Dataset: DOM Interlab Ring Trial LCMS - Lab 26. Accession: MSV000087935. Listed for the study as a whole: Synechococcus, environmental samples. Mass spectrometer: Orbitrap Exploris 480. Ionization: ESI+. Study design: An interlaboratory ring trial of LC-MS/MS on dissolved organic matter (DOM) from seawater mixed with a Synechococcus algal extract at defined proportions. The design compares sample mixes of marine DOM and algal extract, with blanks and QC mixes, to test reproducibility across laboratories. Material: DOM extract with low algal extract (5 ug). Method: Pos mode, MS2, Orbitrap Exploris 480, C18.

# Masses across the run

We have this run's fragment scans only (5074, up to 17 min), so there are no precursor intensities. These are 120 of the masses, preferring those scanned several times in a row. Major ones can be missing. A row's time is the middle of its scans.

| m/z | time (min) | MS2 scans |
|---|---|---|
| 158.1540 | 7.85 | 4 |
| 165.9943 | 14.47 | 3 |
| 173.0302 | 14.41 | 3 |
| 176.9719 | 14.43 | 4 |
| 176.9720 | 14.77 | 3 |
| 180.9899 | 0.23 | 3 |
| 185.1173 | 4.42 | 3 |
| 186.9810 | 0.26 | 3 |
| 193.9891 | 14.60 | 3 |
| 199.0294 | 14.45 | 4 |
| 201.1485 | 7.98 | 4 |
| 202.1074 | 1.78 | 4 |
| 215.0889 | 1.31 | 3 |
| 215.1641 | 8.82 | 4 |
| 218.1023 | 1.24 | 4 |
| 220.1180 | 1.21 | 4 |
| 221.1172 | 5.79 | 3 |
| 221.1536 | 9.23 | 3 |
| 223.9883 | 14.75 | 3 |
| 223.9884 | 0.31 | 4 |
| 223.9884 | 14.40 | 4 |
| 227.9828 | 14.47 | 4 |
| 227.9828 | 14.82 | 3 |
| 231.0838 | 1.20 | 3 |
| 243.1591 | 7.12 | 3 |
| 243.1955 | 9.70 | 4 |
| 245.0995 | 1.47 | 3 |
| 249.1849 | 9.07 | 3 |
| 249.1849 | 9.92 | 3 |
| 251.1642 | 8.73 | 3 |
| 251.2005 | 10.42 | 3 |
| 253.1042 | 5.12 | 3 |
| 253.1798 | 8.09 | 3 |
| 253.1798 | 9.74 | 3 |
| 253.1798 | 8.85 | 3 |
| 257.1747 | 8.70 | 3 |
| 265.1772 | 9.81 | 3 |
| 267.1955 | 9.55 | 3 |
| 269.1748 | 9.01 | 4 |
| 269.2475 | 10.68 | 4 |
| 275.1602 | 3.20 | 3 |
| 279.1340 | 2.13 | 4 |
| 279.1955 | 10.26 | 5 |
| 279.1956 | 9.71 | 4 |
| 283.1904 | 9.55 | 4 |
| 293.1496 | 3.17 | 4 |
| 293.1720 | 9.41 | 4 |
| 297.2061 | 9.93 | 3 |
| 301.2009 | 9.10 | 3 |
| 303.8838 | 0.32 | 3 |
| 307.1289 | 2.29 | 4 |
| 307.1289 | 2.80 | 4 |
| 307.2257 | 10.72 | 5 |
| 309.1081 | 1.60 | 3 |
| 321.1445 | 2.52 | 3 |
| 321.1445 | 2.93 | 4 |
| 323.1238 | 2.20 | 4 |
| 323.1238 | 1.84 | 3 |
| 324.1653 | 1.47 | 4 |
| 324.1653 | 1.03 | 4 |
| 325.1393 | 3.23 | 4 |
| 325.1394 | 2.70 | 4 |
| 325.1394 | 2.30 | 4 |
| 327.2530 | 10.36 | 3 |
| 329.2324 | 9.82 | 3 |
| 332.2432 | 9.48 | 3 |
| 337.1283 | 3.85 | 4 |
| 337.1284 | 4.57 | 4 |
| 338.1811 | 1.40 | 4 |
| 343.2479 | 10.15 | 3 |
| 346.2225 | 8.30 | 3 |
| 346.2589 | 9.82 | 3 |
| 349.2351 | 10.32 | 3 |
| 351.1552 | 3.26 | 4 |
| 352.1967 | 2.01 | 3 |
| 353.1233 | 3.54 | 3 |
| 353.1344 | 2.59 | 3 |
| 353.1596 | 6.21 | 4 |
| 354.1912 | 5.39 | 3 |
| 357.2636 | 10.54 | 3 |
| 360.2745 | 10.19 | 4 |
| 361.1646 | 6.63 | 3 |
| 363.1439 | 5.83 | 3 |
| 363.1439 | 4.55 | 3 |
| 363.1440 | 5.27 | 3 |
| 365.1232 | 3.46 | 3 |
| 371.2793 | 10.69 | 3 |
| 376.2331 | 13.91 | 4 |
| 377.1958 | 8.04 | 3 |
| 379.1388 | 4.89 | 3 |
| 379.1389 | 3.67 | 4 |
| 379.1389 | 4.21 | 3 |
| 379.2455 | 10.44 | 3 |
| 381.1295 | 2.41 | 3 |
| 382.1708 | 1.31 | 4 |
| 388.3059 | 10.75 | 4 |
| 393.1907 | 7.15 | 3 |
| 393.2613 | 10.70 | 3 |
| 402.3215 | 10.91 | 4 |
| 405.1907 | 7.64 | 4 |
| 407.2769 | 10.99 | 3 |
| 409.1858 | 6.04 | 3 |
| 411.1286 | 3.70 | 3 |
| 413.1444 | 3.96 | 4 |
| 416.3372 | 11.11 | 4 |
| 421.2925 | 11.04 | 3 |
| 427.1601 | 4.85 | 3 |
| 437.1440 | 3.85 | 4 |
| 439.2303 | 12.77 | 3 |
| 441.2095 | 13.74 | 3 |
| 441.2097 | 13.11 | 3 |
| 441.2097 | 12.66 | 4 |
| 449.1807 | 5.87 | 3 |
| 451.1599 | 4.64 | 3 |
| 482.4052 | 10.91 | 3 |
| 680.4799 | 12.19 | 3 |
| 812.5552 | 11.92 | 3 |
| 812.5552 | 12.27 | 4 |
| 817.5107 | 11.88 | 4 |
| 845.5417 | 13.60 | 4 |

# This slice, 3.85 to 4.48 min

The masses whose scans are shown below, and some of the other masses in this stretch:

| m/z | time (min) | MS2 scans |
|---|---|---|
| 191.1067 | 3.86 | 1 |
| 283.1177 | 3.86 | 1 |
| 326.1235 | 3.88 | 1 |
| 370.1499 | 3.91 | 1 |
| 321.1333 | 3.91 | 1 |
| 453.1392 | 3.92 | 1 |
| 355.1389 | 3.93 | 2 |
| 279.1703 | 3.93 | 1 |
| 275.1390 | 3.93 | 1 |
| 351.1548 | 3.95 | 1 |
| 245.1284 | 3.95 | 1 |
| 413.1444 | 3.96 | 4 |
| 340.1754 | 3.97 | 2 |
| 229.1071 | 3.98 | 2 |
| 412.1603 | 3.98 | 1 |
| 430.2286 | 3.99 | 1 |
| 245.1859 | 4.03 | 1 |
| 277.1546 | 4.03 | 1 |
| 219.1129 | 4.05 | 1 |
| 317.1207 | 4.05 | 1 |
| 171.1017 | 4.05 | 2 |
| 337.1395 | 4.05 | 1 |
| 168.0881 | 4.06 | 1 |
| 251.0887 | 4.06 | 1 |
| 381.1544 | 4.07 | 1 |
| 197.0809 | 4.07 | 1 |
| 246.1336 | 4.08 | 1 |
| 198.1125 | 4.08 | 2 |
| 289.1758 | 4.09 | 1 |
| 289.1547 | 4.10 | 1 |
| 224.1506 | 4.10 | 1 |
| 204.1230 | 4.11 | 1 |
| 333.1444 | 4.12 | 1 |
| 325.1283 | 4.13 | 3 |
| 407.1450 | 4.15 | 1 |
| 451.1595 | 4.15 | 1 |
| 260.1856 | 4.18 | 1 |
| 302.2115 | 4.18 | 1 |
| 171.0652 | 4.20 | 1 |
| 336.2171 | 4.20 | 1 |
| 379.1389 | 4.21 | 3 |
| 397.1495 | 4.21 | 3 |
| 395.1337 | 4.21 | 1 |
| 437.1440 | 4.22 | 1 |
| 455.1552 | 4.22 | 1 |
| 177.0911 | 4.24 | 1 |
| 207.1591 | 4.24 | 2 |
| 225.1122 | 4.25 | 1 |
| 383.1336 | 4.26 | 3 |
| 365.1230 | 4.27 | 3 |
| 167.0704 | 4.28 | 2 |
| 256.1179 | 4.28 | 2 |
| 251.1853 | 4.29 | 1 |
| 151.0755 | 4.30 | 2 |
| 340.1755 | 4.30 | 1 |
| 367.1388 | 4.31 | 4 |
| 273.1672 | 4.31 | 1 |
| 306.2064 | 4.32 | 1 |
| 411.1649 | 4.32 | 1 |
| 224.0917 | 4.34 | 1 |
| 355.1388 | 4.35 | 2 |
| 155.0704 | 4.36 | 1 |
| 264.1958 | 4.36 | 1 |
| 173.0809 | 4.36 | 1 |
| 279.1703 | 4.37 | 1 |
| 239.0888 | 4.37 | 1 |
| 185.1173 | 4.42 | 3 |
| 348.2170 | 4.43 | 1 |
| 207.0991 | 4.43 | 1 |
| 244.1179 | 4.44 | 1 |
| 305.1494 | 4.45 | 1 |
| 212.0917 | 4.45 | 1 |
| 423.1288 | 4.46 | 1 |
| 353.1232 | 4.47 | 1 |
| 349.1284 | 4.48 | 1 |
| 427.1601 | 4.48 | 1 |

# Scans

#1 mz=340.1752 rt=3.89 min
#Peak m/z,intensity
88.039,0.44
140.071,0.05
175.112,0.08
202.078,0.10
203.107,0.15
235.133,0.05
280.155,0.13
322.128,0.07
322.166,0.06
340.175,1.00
Ion C17H26NO6+, likely [M+H]+ of C17H25NO6; structure open.
Peak formulas, by exact mass:
- 88.039: C3H6NO2+
- 140.071: C7H10NO2+
- 175.112: C12H15O+
- 203.107: C13H15O2+
- 235.133: C14H19O3+
- 280.155: C15H22NO4+ (C2H4O2 lost)
- 322.166: C17H24NO5+ (H2O lost)
- 340.175: C17H26NO6+ (precursor)

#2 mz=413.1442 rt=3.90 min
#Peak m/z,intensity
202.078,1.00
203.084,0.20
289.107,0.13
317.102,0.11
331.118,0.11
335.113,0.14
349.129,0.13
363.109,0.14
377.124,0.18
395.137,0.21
Ion C19H25O10+, likely [M+H]+ of C19H24O10; structure open.
Peak formulas, by exact mass:
- 289.107: C16H17O5+
- 317.102: C17H17O6+
- 331.118: C18H19O6+
- 335.113: C17H19O7+ (C2H6O3 lost)
- 349.129: C18H21O7+ (CH2O2 + H2O lost)
- 377.124: C19H21O8+ (2 H2O lost)

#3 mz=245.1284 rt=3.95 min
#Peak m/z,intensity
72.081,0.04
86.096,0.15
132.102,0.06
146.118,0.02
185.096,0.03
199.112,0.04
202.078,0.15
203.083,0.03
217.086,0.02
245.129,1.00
By mass alone: 86.096 C5H12N+, 72.081 C4H10N+.

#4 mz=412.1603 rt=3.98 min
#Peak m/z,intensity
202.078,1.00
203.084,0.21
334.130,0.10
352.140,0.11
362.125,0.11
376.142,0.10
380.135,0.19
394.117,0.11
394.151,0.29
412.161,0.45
Ion formula probably C19H26NO9+. Another ion of the same compound would help confirm this.
Peak formulas, by exact mass:
- 352.140: C17H22NO7+ (C2H4O2 lost)
- 380.135: C18H22NO8+ (CH4O lost)
- 412.161: C19H26NO9+ (precursor)

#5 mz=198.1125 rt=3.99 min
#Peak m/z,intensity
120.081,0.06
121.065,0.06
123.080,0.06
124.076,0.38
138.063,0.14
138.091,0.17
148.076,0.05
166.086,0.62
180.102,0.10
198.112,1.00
Ion formula C10H16NO3+; adduct and structure open.
Peak formulas, by exact mass:
- 120.081: C8H10N+ (C2H6O3 lost)
- 121.065: C8H9O+ (C2H7NO2 lost)
- 124.076: C7H10NO+ (C3H6O2 lost)
- 138.091: C8H12NO+ (C2H4O2 lost)
- 148.076: C9H10NO+
- 166.086: C9H12NO2+ (CH4O lost)
- 180.102: C10H14NO2+ (H2O lost)
- 198.112: C10H16NO3+ (precursor)

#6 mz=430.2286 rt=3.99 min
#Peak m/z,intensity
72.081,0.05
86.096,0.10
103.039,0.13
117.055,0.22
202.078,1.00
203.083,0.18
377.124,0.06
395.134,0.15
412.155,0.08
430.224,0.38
By mass alone: 117.055 C5H9O3+, 103.039 C4H7O3+, 86.096 C5H12N+, 72.081 C4H10N+.

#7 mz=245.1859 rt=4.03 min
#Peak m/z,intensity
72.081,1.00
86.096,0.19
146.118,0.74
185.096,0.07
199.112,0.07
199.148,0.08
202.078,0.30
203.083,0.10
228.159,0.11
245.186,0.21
Ion C12H25N2O3+, likely [M+H]+ of C12H24N2O3; structure open. Class: Carboxylic acids and derivatives.
Possible structures for C12H24N2O3 [M+H]+ (probability):
- 19% COC(=O)C(CC(C)C)NC(=O)C(N)C(C)C
- 81% not listed
Peak formulas, by exact mass:
- 72.081: C4H10N+
- 86.096: C5H12N+
- 146.118: C7H16NO2+ (C5H9NO lost)
- 228.159: C12H22NO3+ (NH3 lost)
- 245.186: C12H25N2O3+ (precursor)

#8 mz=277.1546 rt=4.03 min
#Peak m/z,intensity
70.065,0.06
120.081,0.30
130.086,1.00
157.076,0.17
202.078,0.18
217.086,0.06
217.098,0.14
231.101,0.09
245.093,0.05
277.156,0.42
Ion C15H21N2O3+, likely [M+H]+ of C15H20N2O3; structure open.
Peak formulas, by exact mass:
- 70.065: C4H8N+
- 120.081: C8H10N+
- 130.086: C6H12NO2+
- 157.076: C10H9N2+
- 217.086: C13H13O3+ (C2H8N2 lost)
- 217.098: C12H13N2O2+ (C3H8O lost)
- 231.101: C14H15O3+ (CH6N2 lost)
- 277.156: C15H21N2O3+ (precursor)

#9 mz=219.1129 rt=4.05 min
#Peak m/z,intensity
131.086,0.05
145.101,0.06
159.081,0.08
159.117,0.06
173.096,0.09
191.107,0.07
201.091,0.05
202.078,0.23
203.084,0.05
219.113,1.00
Ion formula probably C12H15N2O2+.

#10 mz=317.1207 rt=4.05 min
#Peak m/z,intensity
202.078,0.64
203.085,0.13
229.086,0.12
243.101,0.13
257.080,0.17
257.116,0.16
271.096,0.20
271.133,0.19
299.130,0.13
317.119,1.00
Reads as calcium adduct ion (CaC12H25N2O3S+).

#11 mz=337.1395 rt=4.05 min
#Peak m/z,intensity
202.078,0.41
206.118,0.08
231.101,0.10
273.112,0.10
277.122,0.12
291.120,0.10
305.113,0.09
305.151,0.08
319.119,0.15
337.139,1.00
Ion formula probably C16H21N2O6+. This spectrum alone may not be enough to confirm it.

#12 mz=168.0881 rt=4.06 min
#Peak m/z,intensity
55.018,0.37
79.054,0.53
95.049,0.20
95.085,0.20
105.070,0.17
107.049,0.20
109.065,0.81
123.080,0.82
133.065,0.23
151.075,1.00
Ion formula C6H10N5O+; adduct and structure open. This scan alone may not settle the call.

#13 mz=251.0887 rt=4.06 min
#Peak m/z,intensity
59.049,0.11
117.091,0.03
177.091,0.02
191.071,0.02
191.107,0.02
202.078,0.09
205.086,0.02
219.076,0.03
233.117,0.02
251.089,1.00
Ion formula C11H16NaO5+; adduct and structure open. Another ion of the same compound would help confirm this.

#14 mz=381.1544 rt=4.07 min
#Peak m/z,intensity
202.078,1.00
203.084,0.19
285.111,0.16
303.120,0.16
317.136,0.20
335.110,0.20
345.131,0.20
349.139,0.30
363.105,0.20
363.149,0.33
Ion C19H25O8+, likely [M+H]+ of C19H24O8; structure open.
Peak formulas, by exact mass:
- 285.111: C17H17O4+

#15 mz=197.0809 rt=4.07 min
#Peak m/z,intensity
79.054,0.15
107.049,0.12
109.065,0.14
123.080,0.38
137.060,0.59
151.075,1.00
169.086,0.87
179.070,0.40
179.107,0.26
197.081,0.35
Ion formula C10H13O4+; adduct and structure open.
Peak formulas, by exact mass:
- 79.054: C6H7+
- 107.049: C7H7O+ (C3H6O3 lost)
- 109.065: C7H9O+ (C3H4O3 lost)
- 137.060: C8H9O2+ (C2H4O2 lost)
- 151.075: C9H11O2+ (CH2O2 lost)
- 169.086: C9H13O3+ (CO lost)
- 179.070: C10H11O3+ (H2O lost)
- 197.081: C10H13O4+ (precursor)

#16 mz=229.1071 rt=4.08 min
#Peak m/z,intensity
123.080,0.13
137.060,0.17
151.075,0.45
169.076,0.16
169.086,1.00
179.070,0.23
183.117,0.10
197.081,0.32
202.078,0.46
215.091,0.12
Ion C11H17O5+, likely [M+H]+ of C11H16O5; structure open.
Peak formulas, by exact mass:
- 137.060: C8H9O2+ (C3H8O3 lost)
- 151.075: C9H11O2+ (C2H6O3 lost)
- 169.086: C9H13O3+ (C2H4O2 lost)
- 179.070: C10H11O3+
- 197.081: C10H13O4+ (CH4O lost)
- 215.091: C10H15O5+ (CH2 lost)

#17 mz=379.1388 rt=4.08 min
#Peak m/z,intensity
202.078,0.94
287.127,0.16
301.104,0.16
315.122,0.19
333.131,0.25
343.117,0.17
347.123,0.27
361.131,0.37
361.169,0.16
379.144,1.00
Neutral losses: 2 H2O to 343.117, CH2O2 + H2O to 315.122.

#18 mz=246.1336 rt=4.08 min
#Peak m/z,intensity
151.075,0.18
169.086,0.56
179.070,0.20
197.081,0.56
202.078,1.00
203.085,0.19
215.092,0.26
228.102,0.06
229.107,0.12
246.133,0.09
Ion C11H20NO5+, likely [M+NH4]+ of C11H16O5; structure open.
Peak formulas, by exact mass:
- 151.075: C9H11O2+
- 169.086: C9H13O3+ (C2H7NO2 lost)
- 179.070: C10H11O3+
- 197.081: C10H13O4+
- 215.092: C10H15O5+ (CH5N lost)
- 229.107: C11H17O5+ (NH3 lost)
- 246.133: C11H20NO5+ (precursor)

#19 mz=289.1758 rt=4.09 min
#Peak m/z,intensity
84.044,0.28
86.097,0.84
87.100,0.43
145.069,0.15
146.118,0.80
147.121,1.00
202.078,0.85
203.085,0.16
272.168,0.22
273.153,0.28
Ion C13H25N2O5+, likely [M+H]+ of C13H24N2O5; structure open. Some main peaks are unassigned, so the spectrum may be mixed.

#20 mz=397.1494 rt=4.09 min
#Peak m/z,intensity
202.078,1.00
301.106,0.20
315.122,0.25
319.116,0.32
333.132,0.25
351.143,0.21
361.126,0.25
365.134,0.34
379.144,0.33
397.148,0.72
Ion C19H25O9+, likely [M+H]+ of C19H24O9; structure open.
Peak formulas, by exact mass:
- 301.106: C17H17O5+
- 315.122: C18H19O5+
- 351.143: C18H23O7+ (CH2O2 lost)
- 397.148: C19H25O9+ (precursor)

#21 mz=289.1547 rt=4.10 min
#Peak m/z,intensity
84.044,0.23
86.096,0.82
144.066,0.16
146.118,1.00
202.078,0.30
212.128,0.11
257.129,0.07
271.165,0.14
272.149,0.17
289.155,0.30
Ion C16H21N2O3+, likely [M+H]+ of C16H20N2O3; structure open.
Peak formulas, by exact mass:
- 84.044: C4H6NO+
- 86.096: C5H12N+
- 144.066: C6H10NO3+
- 146.118: C7H16NO2+
- 212.128: C11H18NO3+ (C5H3N lost)
- 257.129: C15H17N2O2+ (CH4O lost)
- 289.155: C16H21N2O3+ (precursor)

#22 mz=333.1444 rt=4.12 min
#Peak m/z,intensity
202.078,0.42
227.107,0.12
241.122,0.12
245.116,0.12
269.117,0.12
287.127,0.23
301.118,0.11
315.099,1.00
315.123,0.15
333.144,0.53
Neutral losses: CH4O to 301.118.

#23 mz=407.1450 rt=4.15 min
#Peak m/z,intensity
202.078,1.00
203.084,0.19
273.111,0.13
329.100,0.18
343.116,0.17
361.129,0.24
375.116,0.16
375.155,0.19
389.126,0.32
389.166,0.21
Unassigned.

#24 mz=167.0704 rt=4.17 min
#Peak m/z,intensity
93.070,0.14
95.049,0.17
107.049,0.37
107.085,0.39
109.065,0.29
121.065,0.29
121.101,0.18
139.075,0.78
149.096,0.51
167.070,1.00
Ion C9H11O3+, likely [M+H]+ of C9H10O3; structure open.
Peak formulas, by exact mass:
- 93.070: C7H9+ (C2H2O3 lost)
- 95.049: C6H7O+ (C3H4O2 lost)
- 107.049: C7H7O+ (C2H4O2 lost)
- 109.065: C7H9O+ (C2H2O2 lost)
- 121.065: C8H9O+ (CH2O2 lost)
- 139.075: C8H11O2+ (CO lost)
- 167.070: C9H11O3+ (precursor)

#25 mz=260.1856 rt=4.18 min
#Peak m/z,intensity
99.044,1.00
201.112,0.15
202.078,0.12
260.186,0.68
Ion C13H26NO4+, likely [M]+ of C13H26NO4; structure open. Class: Fatty Acyls.
Possible structures for C13H26NO4 [M]+ (probability):
- 14% COC(=O)CC(C[N+](C)(C)C)OC(=O)CC(C)C (in silico)
- 5% [4-carboxy-3-(3-methylbutanoyloxy)butyl]-trimethylazanium, CC(C)CC(=O)OC(CC[N+](C)(C)C)CC(=O)O
- 81% not listed
Peak formulas, by exact mass:
- 99.044: C5H7O2+
- 201.112: C10H17O4+ (C3H9N lost)
- 260.186: C13H26NO4+ (precursor)

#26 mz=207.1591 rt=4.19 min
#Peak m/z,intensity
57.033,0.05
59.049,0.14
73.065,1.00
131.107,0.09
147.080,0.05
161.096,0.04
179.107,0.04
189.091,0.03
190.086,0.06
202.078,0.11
Ion C10H23O4+, likely [M+H]+ of C10H22O4; structure open. Class: Organooxygen compounds. This scan alone may not settle the call.
Possible structures for C10H22O4 [M+H]+ (probability):
- 18% COCC(C)OCC(C)OCC(C)O
- 3% 2-[2-(2-methoxypropoxy)propoxy]propan-1-ol, COC(C)COC(C)COC(C)CO
- 79% not listed
Peak formulas, by exact mass:
- 57.033: C3H5O+
- 59.049: C3H7O+
- 73.065: C4H9O+
- 131.107: C7H15O2+ (C3H8O2 lost)

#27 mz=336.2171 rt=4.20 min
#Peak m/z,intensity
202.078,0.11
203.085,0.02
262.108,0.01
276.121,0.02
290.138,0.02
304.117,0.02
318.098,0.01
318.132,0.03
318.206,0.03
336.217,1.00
Tentative formulas, best first: C19H30NO4+ 0.26. Neutral losses: H2O to 318.206.

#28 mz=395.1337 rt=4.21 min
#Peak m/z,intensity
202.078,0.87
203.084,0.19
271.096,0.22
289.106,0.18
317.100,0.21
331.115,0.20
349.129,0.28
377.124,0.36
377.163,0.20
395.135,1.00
Ion C19H23O9+, likely [M+H]+ of C19H22O9; structure open.
Peak formulas, by exact mass:
- 271.096: C16H15O4+
- 349.129: C18H21O7+ (CH2O2 lost)
- 395.135: C19H23O9+ (precursor)

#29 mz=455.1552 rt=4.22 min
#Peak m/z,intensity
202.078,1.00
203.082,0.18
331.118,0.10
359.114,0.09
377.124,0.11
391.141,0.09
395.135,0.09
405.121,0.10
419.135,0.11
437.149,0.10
Ion formula probably C21H27O11+. This scan alone may not settle the call.
Peak formulas, by exact mass:
- 331.118: C18H19O6+

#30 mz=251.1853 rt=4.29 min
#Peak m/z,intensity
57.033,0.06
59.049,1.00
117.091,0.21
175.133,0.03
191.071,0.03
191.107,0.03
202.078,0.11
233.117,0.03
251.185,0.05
Tentatively Tetrapropylene glycol, CC(O)COC(C)COC(C)COC(C)CO (C12H26O5, [M+H]+). Class: Organooxygen compounds.
Possible structures for C12H26O5 [M+H]+ (probability):
- 50% Tetrapropylene glycol, CC(O)COC(C)COC(C)COC(C)CO
- 7% CC(O)COCC(C)OC(C)COCC(C)O
- 6% 1-[2-[2-(2-hydroxypropoxy)propoxy]propoxy]propan-2-ol, CC(O)COCC(C)OCC(C)OCC(C)O
- 4% 3-[3-[3-(3-hydroxypropoxy)propoxy]propoxy]propan-1-ol, OCCCOCCCOCCCOCCCO
- 33% not listed
Peak formulas, by exact mass:
- 57.033: C3H5O+
- 59.049: C3H7O+
- 117.091: C6H13O2+
- 251.185: C12H27O5+ (precursor)

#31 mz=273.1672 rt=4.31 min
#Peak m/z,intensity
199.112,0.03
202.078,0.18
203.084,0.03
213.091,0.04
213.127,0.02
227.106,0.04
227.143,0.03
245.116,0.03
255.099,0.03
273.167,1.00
Comes out with scan 30, and the two masses fit one molecule, C12H26O5, as [M+H]+ there and [M+Na]+ here. So this ion is probably C12H26NaO5+.

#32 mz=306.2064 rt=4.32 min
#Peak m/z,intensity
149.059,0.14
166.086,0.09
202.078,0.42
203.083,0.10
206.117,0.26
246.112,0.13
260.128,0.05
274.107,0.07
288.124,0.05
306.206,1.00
Ion formula probably C18H28NO3+.

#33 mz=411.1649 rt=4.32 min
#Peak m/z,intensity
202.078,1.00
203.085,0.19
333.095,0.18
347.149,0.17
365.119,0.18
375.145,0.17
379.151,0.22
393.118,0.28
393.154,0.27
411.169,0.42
Ion C20H27O9+, likely [M+H]+ of C20H26O9; structure open.
Peak formulas, by exact mass:
- 347.149: C19H23O6+ (CH2O2 + H2O lost)
- 393.154: C20H25O8+ (H2O lost)
- 411.169: C20H27O9+ (precursor)

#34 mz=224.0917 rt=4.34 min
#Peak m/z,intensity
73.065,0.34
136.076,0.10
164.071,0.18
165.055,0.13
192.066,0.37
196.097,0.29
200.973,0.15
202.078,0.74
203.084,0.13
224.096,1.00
Neutral losses: CO to 196.097, CH4O to 192.066, C2H4O2 to 164.071. By mass alone: 136.076 C8H10NO+, 73.065 C4H9O+.

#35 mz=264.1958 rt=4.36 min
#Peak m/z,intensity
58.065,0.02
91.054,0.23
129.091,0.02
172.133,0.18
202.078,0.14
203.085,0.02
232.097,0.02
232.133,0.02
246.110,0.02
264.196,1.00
Ion C16H26NO2+, likely [M]+ of C16H26NO2; structure open.
Possible structures for C16H26NO2 [M]+ (probability):
- 7% COC(=O)CCCCC[N+](C)(C)Cc1ccccc1 (in silico)
- 4% C[N+](C)(CCCCCCC(=O)O)Cc1ccccc1 (in silico)
- 89% not listed
Peak formulas, by exact mass:
- 58.065: C3H8N+
- 91.054: C7H7+
- 129.091: C7H13O2+
- 172.133: C9H18NO2+ (C7H8 lost)
- 264.196: C16H26NO2+ (precursor)

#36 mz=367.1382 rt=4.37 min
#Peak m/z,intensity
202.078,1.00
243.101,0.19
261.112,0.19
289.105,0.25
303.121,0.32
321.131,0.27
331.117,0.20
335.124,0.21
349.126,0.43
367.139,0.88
Ion C18H23O8+, likely [M+H]+ of C18H22O8; structure open.
Peak formulas, by exact mass:
- 243.101: C15H15O3+
- 261.112: C15H17O4+
- 331.117: C18H19O6+ (2 H2O lost)
- 367.139: C18H23O8+ (precursor)

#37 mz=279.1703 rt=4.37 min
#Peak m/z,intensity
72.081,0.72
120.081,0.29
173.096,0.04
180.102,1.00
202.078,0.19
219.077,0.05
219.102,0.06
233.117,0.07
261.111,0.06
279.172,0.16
Tentatively COC(=O)C(Cc1ccccc1)NC(=O)C(N)C(C)C or a related isomer (C15H22N2O3, [M+H]+). Class: Carboxylic acids and derivatives.
Peak formulas, by exact mass:
- 72.081: C4H10N+
- 120.081: C8H10N+
- 173.096: C12H13O+
- 180.102: C10H14NO2+ (C5H9NO lost)
- 219.102: C13H15O3+ (C2H8N2 lost)
- 233.117: C14H17O3+ (CH6N2 lost)
- 279.172: C15H23N2O3+ (precursor)

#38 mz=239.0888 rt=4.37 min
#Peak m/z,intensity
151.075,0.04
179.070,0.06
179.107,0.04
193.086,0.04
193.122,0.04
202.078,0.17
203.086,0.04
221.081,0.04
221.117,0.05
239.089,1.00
Ion formula probably C10H16NaO5+. Another ion of the same compound would help confirm this.

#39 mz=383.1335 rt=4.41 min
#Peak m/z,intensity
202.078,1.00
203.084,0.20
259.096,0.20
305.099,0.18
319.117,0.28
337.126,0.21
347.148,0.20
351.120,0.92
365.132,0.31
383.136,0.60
Ion formula probably C18H23O9+. This scan alone may not settle the call.

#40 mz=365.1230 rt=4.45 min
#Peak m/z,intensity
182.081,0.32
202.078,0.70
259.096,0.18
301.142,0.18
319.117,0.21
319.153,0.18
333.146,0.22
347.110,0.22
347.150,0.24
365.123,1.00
Ion formula probably C18H21O8+. Another ion of the same compound would help confirm this.
Peak formulas, by exact mass:
- 259.096: C15H15O4+
- 319.117: C17H19O6+ (CH2O2 lost)
- 365.123: C18H21O8+ (precursor)

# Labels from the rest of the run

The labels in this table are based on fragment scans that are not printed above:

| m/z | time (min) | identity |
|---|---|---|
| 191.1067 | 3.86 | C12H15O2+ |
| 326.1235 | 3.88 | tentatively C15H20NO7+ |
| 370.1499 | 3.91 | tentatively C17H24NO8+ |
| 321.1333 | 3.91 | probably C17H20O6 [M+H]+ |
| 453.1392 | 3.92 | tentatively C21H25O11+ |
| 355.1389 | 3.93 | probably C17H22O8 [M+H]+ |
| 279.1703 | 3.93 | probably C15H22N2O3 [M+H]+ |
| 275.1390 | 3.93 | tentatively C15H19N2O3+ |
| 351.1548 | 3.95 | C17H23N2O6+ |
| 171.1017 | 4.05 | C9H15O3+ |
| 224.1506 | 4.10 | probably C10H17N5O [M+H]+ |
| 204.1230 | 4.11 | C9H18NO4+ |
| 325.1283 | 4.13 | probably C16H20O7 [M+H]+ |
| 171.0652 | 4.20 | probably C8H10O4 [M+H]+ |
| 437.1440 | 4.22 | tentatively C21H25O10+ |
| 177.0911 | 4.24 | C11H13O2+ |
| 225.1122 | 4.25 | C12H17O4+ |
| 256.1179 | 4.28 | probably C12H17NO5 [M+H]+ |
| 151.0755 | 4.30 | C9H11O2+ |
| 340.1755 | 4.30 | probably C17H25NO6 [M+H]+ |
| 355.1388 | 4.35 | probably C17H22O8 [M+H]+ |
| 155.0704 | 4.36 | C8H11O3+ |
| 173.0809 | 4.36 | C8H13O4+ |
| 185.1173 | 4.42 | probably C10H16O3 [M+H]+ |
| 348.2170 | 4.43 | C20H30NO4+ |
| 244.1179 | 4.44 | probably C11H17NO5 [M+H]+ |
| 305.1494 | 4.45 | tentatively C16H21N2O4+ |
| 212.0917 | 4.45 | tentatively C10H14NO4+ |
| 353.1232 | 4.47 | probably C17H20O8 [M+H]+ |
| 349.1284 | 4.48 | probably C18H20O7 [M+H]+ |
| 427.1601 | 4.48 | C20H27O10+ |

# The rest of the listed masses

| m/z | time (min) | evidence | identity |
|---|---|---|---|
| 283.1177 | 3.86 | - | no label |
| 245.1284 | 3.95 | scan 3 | no label |
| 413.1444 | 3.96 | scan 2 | probably C19H24O10 [M+H]+ |
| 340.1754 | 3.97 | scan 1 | probably C17H25NO6 [M+H]+ |
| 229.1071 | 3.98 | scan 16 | probably C11H16O5 [M+H]+ |
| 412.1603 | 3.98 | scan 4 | tentatively C19H26NO9+ |
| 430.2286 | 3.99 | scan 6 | no label |
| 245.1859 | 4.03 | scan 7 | probably C12H24N2O3 [M+H]+ |
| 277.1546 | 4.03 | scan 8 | probably C15H20N2O3 [M+H]+ |
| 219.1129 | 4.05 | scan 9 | tentatively C12H15N2O2+ |
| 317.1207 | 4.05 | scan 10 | probably a calcium adduct ion |
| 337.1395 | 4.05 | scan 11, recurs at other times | tentatively C16H21N2O6+ (perhaps background, or a peak's tail) |
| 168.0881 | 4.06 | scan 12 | probably C6H10N5O+ |
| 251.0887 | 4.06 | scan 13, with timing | probably [M+Na]+ of the molecule that gives 246.1336 (C11H16O5) |
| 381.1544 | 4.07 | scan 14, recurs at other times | probably C19H24O8 [M+H]+ (perhaps background, or a peak's tail) |
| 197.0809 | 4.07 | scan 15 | C10H13O4+ |
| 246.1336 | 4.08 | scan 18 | probably C11H16O5 [M+NH4]+ |
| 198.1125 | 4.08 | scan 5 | C10H16NO3+ |
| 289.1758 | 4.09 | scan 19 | probably C13H24N2O5 [M+H]+ (the spectrum may be mixed) |
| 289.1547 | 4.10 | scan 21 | probably C16H20N2O3 [M+H]+ |
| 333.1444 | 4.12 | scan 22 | no label |
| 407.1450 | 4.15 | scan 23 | no label |
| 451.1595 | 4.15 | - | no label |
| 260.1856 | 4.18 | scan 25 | probably C13H26NO4 [M]+ |
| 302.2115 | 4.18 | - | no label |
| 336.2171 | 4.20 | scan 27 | no label |
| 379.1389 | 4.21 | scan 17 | no label |
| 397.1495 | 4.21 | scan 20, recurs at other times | probably C19H24O9 [M+H]+ (perhaps background, or a peak's tail) |
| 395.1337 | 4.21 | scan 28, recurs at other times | probably C19H22O9 [M+H]+ (perhaps background, or a peak's tail) |
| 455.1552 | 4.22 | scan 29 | tentatively C21H27O11+ |
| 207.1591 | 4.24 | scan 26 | probably C10H22O4 [M+H]+ |
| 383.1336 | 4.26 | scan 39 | tentatively C18H23O9+ |
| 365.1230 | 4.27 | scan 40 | tentatively C18H21O8+ |
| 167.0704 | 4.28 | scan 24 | probably C9H10O3 [M+H]+ |
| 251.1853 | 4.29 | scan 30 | tentatively Tetrapropylene glycol, C12H26O5 [M+H]+, usually a lab contaminant |
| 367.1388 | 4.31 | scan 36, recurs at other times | probably C18H22O8 [M+H]+ (perhaps background, or a peak's tail) |
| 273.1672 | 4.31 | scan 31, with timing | probably [M+Na]+ of the molecule that gives 251.1853 (tentatively Tetrapropylene glycol), usually a lab contaminant |
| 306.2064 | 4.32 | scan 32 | tentatively C18H28NO3+ |
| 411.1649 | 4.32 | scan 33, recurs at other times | probably C20H26O9 [M+H]+ (perhaps background, or a peak's tail) |
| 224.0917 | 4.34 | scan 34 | no label |
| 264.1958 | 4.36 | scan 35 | probably C16H26NO2 [M]+ |
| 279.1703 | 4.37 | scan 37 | tentatively COC(=O)C(Cc1ccccc1)NC(=O)C(N)C(C)C or an isomer, C15H22N2O3 [M+H]+ |
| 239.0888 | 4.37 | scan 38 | tentatively C10H16NaO5+ |
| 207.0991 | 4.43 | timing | probably [M+Na]+ of the molecule that gives 185.1173 (C10H16O3) |
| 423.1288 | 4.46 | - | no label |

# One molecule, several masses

- At 4.08 min, 2 masses probably come from one molecule, C11H16O5: 246.1336 [M+NH4]+ and 251.0887 [M+Na]+.
- At 4.29 min, 2 masses probably come from one molecule, tentatively Tetrapropylene glycol (C12H26O5), usually a lab contaminant: 251.1853 [M+H]+ and 273.1672 [M+Na]+.
- At 4.42 min, 2 masses probably come from one molecule, C10H16O3: 185.1173 [M+H]+ and 207.0991 [M+Na]+.